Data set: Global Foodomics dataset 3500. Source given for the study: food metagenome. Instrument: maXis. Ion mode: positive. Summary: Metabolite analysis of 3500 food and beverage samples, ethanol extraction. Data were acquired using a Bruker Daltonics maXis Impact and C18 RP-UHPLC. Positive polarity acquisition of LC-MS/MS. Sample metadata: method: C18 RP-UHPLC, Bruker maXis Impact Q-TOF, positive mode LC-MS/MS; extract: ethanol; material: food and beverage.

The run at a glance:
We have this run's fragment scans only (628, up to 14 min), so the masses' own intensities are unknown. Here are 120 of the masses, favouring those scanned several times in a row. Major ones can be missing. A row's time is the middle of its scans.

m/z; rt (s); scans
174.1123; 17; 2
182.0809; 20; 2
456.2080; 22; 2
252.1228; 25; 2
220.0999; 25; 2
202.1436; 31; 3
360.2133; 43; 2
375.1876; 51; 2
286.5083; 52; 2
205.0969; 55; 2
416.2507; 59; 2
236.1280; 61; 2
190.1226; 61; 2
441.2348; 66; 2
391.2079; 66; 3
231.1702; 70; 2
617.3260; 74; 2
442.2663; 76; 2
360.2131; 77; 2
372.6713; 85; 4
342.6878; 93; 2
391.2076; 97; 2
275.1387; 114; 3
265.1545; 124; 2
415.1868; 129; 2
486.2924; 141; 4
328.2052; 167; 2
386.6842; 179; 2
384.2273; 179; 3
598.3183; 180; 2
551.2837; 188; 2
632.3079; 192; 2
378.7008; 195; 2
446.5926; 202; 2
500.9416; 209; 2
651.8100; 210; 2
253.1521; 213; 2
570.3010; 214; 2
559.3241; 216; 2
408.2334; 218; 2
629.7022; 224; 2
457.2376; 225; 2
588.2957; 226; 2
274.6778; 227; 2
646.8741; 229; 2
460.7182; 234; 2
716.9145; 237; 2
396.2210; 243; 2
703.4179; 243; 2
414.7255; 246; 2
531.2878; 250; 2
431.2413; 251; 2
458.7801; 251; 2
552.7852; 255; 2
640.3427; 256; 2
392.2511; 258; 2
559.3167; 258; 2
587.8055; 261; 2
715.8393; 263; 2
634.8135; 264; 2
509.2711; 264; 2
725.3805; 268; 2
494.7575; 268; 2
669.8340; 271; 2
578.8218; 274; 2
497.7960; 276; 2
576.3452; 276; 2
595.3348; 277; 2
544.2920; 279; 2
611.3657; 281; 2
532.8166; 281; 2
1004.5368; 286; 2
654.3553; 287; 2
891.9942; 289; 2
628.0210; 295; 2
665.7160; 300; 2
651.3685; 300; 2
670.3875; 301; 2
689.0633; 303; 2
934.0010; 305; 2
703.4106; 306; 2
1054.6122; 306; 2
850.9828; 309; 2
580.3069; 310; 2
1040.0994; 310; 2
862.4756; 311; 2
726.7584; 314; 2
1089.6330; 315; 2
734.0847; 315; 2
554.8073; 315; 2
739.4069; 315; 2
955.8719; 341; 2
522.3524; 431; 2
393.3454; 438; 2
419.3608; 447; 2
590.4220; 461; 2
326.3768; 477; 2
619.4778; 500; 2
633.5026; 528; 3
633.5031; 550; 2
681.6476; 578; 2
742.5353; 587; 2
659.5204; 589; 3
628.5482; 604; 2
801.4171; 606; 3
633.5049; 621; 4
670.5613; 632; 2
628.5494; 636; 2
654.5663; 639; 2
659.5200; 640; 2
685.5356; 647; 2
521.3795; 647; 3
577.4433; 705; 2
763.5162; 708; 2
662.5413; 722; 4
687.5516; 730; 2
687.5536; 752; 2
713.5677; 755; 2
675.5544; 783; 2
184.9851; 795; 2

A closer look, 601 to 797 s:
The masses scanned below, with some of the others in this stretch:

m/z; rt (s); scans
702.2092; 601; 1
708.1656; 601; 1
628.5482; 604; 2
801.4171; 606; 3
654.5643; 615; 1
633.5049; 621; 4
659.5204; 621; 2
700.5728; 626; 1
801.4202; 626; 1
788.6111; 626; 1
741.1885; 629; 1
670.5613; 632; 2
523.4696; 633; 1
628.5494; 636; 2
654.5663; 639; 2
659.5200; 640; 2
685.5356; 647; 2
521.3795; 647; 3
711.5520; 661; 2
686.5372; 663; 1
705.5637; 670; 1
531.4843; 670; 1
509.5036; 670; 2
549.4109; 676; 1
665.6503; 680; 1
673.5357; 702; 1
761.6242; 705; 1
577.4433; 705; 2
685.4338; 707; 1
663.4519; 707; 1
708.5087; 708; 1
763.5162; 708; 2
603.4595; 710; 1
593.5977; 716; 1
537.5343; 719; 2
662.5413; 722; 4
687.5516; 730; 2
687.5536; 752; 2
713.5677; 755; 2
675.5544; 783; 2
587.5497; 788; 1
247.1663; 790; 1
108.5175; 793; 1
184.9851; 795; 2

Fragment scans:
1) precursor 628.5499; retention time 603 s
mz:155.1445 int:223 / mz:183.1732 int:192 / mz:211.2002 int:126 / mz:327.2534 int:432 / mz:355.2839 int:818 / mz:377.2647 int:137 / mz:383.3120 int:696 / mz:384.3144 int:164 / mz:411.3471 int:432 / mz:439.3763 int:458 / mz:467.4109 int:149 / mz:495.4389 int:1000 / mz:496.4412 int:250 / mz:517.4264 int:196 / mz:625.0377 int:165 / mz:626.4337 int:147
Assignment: Level 3: TG 34:0 | C37H70O6 | [M+NH4]+. Sum composition; the individual chains are not resolved.
Peaks: m/z 183.1732 C12H23O+; m/z 327.2534 C19H35O4+; m/z 355.2839 C21H39O4+; m/z 411.3471 C25H47O4+; m/z 439.3763 C27H51O4+; m/z 495.4389 C31H59O4+

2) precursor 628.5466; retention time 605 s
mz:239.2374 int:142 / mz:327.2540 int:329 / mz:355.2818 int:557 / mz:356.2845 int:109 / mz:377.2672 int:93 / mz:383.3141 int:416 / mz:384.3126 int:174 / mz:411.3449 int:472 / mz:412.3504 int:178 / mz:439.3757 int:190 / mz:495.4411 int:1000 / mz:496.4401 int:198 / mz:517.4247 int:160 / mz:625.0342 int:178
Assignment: Composition C37H74NO6+; not identified further. Confidence 1.00. Class: Glycerolipids.
Peaks: m/z 327.2540 C22H33NO+•; m/z 355.2818 C21H39O4+; m/z 383.3141 C23H43O4+; m/z 411.3449 C25H47O4+; m/z 439.3757 C27H51O4+

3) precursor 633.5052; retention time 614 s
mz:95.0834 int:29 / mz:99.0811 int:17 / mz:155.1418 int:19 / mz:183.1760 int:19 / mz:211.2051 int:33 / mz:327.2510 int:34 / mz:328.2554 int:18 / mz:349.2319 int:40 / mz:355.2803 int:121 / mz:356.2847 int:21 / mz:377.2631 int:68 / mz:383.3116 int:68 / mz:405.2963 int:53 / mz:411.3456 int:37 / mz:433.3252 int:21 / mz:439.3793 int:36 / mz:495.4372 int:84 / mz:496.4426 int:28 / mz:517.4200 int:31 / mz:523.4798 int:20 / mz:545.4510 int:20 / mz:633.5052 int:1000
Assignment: Likely formula C37H70O6 ([M+Na]+, ion C37H70NaO6+). Confidence 0.97. Class: Glycerolipids.
Peaks: m/z 99.0811 C6H11O+; m/z 155.1418 C10H19O+; m/z 211.2051 C14H27O+; m/z 355.2803 C19H40NaO4+; m/z 383.3116 C21H44NaO4+; m/z 405.2963 C23H42NaO4+; m/z 411.3456 C25H47O4+; m/z 517.4200 C31H58NaO4+; m/z 545.4510 C33H62NaO4+; m/z 633.5052 C37H70NaO6+ precursor

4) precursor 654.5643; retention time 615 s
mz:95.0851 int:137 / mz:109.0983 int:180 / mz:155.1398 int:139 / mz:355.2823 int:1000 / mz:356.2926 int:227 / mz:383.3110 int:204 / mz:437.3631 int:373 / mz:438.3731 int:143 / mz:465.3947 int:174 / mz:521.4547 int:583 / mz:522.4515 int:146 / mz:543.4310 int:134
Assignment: Composition C39H76NO6+; not identified further. Confidence 0.99.
Peaks: m/z 95.0851 C7H11+; m/z 355.2823 C21H39O4+; m/z 356.2926 C24H38NO+; m/z 437.3631 C27H49O4+; m/z 521.4547 C33H61O4+; m/z 522.4515 C32H60NO4+

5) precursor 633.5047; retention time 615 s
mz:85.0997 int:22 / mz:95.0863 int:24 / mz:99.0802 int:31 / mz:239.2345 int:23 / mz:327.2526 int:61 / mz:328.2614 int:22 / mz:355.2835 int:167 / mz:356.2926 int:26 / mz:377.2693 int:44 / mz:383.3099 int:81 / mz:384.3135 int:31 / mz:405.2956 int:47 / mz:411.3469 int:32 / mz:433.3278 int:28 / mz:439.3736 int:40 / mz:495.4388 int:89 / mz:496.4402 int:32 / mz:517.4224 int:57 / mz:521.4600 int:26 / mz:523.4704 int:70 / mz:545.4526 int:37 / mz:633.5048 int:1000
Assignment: Likely formula C37H70O6 ([M+Na]+, ion C37H70NaO6+). Confidence 0.93. Class: Glycerolipids.
Peaks: m/z 99.0802 C6H11O+; m/z 327.2526 C19H35O4+; m/z 355.2835 C21H39O4+; m/z 405.2956 C23H42NaO4+; m/z 411.3469 C25H47O4+; m/z 433.3278 C25H46NaO4+; m/z 439.3736 C25H52NaO4+; m/z 517.4224 C31H58NaO4+; m/z 633.5048 C37H70NaO6+ precursor

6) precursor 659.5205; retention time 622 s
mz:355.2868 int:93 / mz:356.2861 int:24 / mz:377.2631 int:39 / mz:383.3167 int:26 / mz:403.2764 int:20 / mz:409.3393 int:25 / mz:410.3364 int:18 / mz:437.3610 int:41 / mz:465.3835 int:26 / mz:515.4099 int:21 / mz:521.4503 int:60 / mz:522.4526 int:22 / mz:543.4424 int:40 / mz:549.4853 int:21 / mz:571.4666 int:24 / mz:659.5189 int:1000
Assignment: Composition C39H72NaO6+; not identified further. This scan alone may not settle the call.

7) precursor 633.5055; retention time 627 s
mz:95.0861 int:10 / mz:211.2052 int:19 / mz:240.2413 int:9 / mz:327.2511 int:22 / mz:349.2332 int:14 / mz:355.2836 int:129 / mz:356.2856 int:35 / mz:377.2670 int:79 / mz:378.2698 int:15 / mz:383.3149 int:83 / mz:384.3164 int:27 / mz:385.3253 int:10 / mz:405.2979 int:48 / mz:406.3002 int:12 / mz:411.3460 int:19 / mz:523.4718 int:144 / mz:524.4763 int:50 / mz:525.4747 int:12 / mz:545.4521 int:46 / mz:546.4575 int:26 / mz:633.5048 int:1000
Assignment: Likely formula C37H70O6 ([M+Na]+, ion C37H70NaO6+). Confidence 1.00.
Peaks: m/z 95.0861 C7H11+; m/z 211.2052 C14H27O+; m/z 349.2332 C19H34NaO4+; m/z 355.2836 C21H39O4+; m/z 383.3149 C23H43O4+; m/z 405.2979 C23H42NaO4+; m/z 411.3460 C25H47O4+; m/z 523.4718 C33H63O4+; m/z 633.5048 C37H70NaO6+ precursor

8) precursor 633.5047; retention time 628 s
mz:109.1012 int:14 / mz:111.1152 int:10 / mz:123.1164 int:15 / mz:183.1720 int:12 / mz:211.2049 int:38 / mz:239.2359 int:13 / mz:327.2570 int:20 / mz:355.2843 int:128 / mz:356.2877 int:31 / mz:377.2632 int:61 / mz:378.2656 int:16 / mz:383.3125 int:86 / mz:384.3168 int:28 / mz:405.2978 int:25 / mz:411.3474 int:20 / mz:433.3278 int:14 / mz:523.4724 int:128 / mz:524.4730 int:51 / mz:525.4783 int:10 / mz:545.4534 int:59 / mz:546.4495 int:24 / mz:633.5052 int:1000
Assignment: Likely formula C37H70O6 ([M+Na]+, ion C37H70NaO6+). Confidence 0.99. Class: Glycerolipids.
Peaks: m/z 109.1012 C8H13+; m/z 123.1164 C9H15+; m/z 211.2049 C14H27O+; m/z 239.2359 C16H31O+; m/z 355.2843 C21H39O4+; m/z 405.2978 C23H42NaO4+; m/z 411.3474 C25H47O4+; m/z 433.3278 C25H46NaO4+; m/z 523.4724 C33H63O4+; m/z 633.5052 C37H70NaO6+ precursor

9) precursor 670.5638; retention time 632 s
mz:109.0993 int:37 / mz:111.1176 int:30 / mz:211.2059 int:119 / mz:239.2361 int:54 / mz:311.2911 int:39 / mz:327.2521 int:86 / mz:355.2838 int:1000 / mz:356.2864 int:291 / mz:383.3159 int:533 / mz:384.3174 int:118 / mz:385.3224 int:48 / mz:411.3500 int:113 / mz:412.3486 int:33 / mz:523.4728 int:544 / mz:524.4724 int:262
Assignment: Composition C39H76NO7+; not identified further. Confidence 0.93. Class: Glycerolipids.
Peaks: m/z 211.2059 C14H27O+; m/z 239.2361 C16H31O+; m/z 327.2521 C19H35O4+; m/z 355.2838 C21H39O4+; m/z 383.3159 C23H43O4+

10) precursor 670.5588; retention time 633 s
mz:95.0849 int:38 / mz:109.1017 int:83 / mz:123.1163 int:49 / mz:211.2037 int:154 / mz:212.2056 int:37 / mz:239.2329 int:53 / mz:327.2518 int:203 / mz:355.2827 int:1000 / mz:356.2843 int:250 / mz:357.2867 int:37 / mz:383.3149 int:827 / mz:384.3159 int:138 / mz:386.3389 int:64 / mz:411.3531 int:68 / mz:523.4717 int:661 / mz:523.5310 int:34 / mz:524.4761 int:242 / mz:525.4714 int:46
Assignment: Likely formula C39H72O7 ([M+NH4]+, ion C39H76NO7+). Confidence 0.93. Class: Glycerolipids.
Peaks: m/z 109.1017 C8H13+; m/z 123.1163 C9H15+; m/z 327.2518 C19H35O4+; m/z 355.2827 C21H39O4+; m/z 383.3149 C23H43O4+; m/z 523.4717 C33H63O4+

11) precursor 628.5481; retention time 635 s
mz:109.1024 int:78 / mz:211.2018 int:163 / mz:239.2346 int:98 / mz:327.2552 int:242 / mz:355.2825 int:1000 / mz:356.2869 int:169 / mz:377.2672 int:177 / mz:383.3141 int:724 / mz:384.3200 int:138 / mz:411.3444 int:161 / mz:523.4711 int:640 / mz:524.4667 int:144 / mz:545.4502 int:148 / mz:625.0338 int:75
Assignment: Composition C37H74NO6+; not identified further. Confidence 1.00.
Peaks: m/z 327.2552 C22H33NO+•; m/z 355.2825 C21H39O4+; m/z 383.3141 C23H43O4+; m/z 411.3444 C25H47O4+; m/z 523.4711 C33H63O4+; m/z 524.4667 C32H62NO4+

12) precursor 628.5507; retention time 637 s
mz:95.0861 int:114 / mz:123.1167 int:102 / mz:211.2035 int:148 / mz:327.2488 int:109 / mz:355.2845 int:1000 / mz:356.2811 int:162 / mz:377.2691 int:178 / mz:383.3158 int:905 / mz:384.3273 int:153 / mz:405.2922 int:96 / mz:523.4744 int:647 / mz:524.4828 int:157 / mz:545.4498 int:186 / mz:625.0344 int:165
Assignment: Composition C37H74NO6+; not identified further. Confidence 1.00. Class: Glycerolipids.
Peaks: m/z 95.0861 C7H11+; m/z 123.1167 C9H15+; m/z 355.2845 C21H39O4+; m/z 383.3158 C23H43O4+; m/z 523.4744 C36H61NO+•; m/z 524.4828 C36H62NO+

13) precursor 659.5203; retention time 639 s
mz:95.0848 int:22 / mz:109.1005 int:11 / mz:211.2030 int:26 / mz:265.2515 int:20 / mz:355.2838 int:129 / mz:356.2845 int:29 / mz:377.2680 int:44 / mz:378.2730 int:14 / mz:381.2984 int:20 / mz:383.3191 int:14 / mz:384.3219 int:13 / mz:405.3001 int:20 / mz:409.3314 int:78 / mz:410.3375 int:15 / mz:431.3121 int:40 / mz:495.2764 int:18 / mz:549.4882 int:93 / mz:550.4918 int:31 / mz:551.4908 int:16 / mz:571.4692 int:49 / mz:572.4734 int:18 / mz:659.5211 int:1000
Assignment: Tentative composition C39H72NaO6+.
Peaks: m/z 95.0848 C7H11+; m/z 109.1005 C8H13+; m/z 265.2515 C18H33O+; m/z 355.2838 C21H39O4+; m/z 377.2680 C23H37O4+; m/z 381.2984 C23H41O4+; m/z 405.3001 C25H41O4+; m/z 409.3314 C25H45O4+; m/z 431.3121 C25H44NaO4+; m/z 549.4882 C35H65O4+; m/z 659.5211 C39H72NaO6+ precursor

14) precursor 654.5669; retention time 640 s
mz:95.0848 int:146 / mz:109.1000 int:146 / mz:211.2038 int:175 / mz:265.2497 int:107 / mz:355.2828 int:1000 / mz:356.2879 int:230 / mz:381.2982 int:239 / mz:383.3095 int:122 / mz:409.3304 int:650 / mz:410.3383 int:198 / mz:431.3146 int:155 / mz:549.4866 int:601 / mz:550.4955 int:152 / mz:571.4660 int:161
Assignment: Likely formula C39H72O6 ([M+NH4]+, ion C39H76NO6+). Confidence 1.00. Class: Glycerolipids.
Peaks: m/z 95.0848 C7H11+; m/z 109.1000 C8H13+; m/z 355.2828 C21H39O4+; m/z 381.2982 C23H41O4+; m/z 409.3304 C25H45O4+; m/z 549.4866 C35H65O4+; m/z 550.4955 C38H64NO+

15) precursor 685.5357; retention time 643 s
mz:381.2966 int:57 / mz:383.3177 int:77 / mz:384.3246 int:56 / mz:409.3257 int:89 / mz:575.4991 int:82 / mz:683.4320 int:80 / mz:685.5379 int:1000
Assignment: Tentative composition C41H74NaO6+.
Peaks: m/z 381.2966 C21H42NaO4+; m/z 409.3257 C23H46NaO4+; m/z 685.5379 C41H74NaO6+ precursor

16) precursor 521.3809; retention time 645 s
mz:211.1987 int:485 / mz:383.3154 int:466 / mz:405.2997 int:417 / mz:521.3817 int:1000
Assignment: Tentative composition C29H54NaO6+.

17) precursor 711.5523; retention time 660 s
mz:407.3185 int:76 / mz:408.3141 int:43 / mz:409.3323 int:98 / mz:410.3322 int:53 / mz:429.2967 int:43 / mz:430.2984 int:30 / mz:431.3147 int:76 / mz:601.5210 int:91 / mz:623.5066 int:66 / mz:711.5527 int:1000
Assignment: Tentative composition C43H76NaO6+. This scan alone may not settle the call.

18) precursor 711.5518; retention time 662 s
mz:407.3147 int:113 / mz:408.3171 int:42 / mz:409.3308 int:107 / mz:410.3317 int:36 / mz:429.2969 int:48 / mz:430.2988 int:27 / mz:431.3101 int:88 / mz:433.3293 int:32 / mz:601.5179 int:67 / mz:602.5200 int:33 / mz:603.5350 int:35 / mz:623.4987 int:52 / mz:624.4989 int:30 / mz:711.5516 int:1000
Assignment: Tentative composition C43H76NaO6+.
Peaks: m/z 407.3147 C25H43O4+; m/z 409.3308 C25H45O4+; m/z 431.3101 C25H44NaO4+; m/z 601.5179 C39H69O4+; m/z 603.5350 C39H71O4+; m/z 711.5516 C43H76NaO6+ precursor

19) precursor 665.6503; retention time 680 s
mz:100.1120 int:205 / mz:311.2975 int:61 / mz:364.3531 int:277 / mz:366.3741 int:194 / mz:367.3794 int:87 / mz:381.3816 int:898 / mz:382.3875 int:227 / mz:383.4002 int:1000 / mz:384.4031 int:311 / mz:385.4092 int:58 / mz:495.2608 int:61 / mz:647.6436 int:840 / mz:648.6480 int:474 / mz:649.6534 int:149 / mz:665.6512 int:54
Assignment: Likely formula C42H84N2O3 ([M+H]+, ion C42H85N2O3+). Confidence 0.99. Class: Fatty Acyls.
Peaks: m/z 100.1120 C6H14N+; m/z 381.3816 C24H49N2O+; m/z 383.4002 C24H51N2O+; m/z 647.6436 C42H83N2O2+; m/z 665.6512 C42H85N2O3+ precursor
Structure candidates for C42H84N2O3 [M+H]+, most likely first: CCCCCCCCCCCCCCCCCC(=O)NCCCCCCNC(=O)CCCCCCCCCCC(O)CCCCCC (in silico) 0.19; something else 0.81

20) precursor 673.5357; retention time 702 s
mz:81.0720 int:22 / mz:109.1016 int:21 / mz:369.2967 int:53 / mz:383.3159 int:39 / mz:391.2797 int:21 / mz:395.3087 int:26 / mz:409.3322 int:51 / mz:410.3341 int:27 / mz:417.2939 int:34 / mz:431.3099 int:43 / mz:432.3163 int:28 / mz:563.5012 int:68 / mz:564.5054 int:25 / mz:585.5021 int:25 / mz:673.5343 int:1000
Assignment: Likely formula C40H74O6 ([M+Na]+, ion C40H74NaO6+). Confidence 0.94. Class: Glycerolipids.
Peaks: m/z 109.1016 C8H13+; m/z 369.2967 C20H42NaO4+; m/z 383.3159 C23H43O4+; m/z 391.2797 C22H40NaO4+; m/z 431.3099 C25H44NaO4+; m/z 673.5343 C40H74NaO6+ precursor

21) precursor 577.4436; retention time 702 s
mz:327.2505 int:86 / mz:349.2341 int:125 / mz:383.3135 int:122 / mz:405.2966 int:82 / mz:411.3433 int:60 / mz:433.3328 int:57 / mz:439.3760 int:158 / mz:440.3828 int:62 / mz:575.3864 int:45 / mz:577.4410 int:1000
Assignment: Likely formula C33H62O6 ([M+Na]+, ion C33H62NaO6+). Confidence 0.87. Class: Glycerolipids.
Peaks: m/z 349.2341 C19H34NaO4+; m/z 405.2966 C23H42NaO4+; m/z 411.3433 C23H48NaO4+; m/z 577.4410 C33H62NaO6+ precursor

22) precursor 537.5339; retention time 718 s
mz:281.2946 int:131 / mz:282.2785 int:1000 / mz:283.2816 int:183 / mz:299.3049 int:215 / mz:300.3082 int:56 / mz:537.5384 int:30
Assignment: [M+H]+ of C34H68N2O2; a weak lead is N-[2-(hexadecanoylamino)ethyl]hexadecanamide, CCCCCCCCCCCCCCCC(=O)NCCNC(=O)CCCCCCCCCCCCCCC or something close to it. Confidence 0.68. Class: Fatty Acyls.
Peaks: m/z 281.2946 C18H37N2+; m/z 282.2785 C18H36NO+; m/z 299.3049 C18H39N2O+; m/z 537.5384 C34H69N2O2+ precursor

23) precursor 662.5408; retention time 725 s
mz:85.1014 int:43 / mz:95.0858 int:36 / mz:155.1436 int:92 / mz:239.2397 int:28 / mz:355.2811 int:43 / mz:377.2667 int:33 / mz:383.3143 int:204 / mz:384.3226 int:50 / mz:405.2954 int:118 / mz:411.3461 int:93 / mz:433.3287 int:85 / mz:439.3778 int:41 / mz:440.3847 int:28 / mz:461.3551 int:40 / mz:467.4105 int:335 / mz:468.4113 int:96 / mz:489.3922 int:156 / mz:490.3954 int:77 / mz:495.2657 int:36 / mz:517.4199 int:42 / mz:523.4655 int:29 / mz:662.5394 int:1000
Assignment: Low-mass fragments fit 95.0858 C7H11+, 85.1014 C6H13+. No formula scored well. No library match.

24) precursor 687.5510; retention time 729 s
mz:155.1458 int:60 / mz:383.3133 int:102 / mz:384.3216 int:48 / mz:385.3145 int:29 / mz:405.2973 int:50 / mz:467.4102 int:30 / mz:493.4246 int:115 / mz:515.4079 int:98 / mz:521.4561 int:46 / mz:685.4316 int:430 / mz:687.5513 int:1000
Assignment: Composition C41H76NaO6+; not identified further.

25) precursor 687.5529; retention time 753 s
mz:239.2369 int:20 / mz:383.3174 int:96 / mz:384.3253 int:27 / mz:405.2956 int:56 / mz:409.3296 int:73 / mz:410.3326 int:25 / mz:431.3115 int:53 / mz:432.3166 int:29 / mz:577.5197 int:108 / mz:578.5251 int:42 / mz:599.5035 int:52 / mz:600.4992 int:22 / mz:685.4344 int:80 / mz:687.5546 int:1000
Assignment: Likely formula C41H76O6 ([M+Na]+, ion C41H76NaO6+). Confidence 1.00.
Peaks: m/z 239.2369 C16H31O+; m/z 405.2956 C23H42NaO4+; m/z 409.3296 C25H45O4+; m/z 431.3115 C25H44NaO4+; m/z 577.5197 C37H69O4+; m/z 599.5035 C39H67O4+; m/z 687.5546 C41H76NaO6+ precursor

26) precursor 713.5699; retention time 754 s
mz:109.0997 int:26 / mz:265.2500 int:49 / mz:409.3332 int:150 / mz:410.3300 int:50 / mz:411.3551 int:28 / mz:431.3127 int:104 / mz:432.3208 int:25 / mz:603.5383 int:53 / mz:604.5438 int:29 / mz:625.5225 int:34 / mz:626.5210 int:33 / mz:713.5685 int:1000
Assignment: Tentative composition C43H78NaO6+. This scan alone may not settle the call.

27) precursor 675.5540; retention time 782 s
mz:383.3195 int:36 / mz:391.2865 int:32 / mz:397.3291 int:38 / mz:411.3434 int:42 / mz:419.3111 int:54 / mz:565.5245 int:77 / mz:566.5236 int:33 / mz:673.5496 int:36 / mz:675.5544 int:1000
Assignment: Tentative composition C40H76NaO6+.

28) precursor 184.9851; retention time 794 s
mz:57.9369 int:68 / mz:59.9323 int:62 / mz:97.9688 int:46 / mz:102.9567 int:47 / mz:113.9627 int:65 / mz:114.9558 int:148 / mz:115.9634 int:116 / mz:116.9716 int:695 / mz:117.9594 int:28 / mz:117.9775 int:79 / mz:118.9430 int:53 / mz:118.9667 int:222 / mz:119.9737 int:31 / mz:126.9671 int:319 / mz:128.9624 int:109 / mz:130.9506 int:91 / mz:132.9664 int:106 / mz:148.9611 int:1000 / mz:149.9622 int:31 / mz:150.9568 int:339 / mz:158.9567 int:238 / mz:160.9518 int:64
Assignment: Reads as inorganic or metal-containing ion. Confidence 0.80.

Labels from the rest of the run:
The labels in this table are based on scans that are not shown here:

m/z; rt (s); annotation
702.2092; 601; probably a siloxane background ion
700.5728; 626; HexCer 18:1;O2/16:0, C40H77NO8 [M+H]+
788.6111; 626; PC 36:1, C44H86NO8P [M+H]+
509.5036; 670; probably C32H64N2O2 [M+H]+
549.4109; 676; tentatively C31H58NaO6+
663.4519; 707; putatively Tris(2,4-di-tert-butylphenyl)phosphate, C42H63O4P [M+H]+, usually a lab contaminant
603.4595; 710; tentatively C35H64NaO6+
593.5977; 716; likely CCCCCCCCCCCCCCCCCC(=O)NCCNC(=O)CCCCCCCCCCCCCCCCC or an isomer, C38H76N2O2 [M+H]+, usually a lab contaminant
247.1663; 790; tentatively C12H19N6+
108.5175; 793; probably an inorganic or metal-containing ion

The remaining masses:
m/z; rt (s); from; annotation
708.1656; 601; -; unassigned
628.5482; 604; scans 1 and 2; TG 34:0, C37H70O6 [M+NH4]+
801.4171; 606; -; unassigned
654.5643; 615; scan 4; C39H76NO6+
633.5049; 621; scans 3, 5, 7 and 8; probably C37H70O6 [M+Na]+
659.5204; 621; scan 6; probably C39H72NaO6+
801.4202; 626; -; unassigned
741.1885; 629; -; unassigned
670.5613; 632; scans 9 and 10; probably C39H72O7 [M+NH4]+
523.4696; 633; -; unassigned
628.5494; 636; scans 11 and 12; C37H74NO6+
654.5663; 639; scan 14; probably C39H72O6 [M+NH4]+
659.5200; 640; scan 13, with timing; probably [M+Na]+ of the molecule that gives 654.5663 (C39H72O6)
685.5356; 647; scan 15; tentatively C41H74NaO6+
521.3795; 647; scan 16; tentatively C29H54NaO6+
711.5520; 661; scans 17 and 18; tentatively C43H76NaO6+
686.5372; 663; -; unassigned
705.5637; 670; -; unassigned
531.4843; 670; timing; probably [M+Na]+ of the molecule that gives 509.5036 (C32H64N2O2)
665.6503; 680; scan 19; probably C42H84N2O3 [M+H]+
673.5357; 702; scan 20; probably C40H74O6 [M+Na]+
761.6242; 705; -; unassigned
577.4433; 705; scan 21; probably C33H62O6 [M+Na]+
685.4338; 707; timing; probably [M+Na]+ of the molecule that gives 663.4519 (putatively Tris(2,4-di-tert-butylphenyl)phosphate), usually a lab contaminant
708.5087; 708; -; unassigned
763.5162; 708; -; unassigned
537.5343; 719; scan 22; tentatively N-[2-(hexadecanoylamino)ethyl]hexadecanamide or an isomer, C34H68N2O2 [M+H]+, usually a lab contaminant
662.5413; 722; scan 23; unassigned
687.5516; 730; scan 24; probably C41H76NaO6+
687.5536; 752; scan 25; probably C41H76O6 [M+Na]+
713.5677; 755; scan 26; tentatively C43H78NaO6+
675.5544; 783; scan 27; tentatively C40H76NaO6+
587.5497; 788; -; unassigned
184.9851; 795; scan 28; probably an inorganic or metal-containing ion

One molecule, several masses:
- At 639 s, 2 masses probably come from one molecule, C39H72O6: 654.5663 [M+NH4]+ and 659.5200 [M+Na]+.
- At 670 s, 2 masses probably come from one molecule, C32H64N2O2: 509.5036 [M+H]+ and 531.4843 [M+Na]+.
- At 707 s, 2 masses probably come from one molecule, putatively Tris(2,4-di-tert-butylphenyl)phosphate (C42H63O4P), usually a lab contaminant: 663.4519 [M+H]+ and 685.4338 [M+Na]+.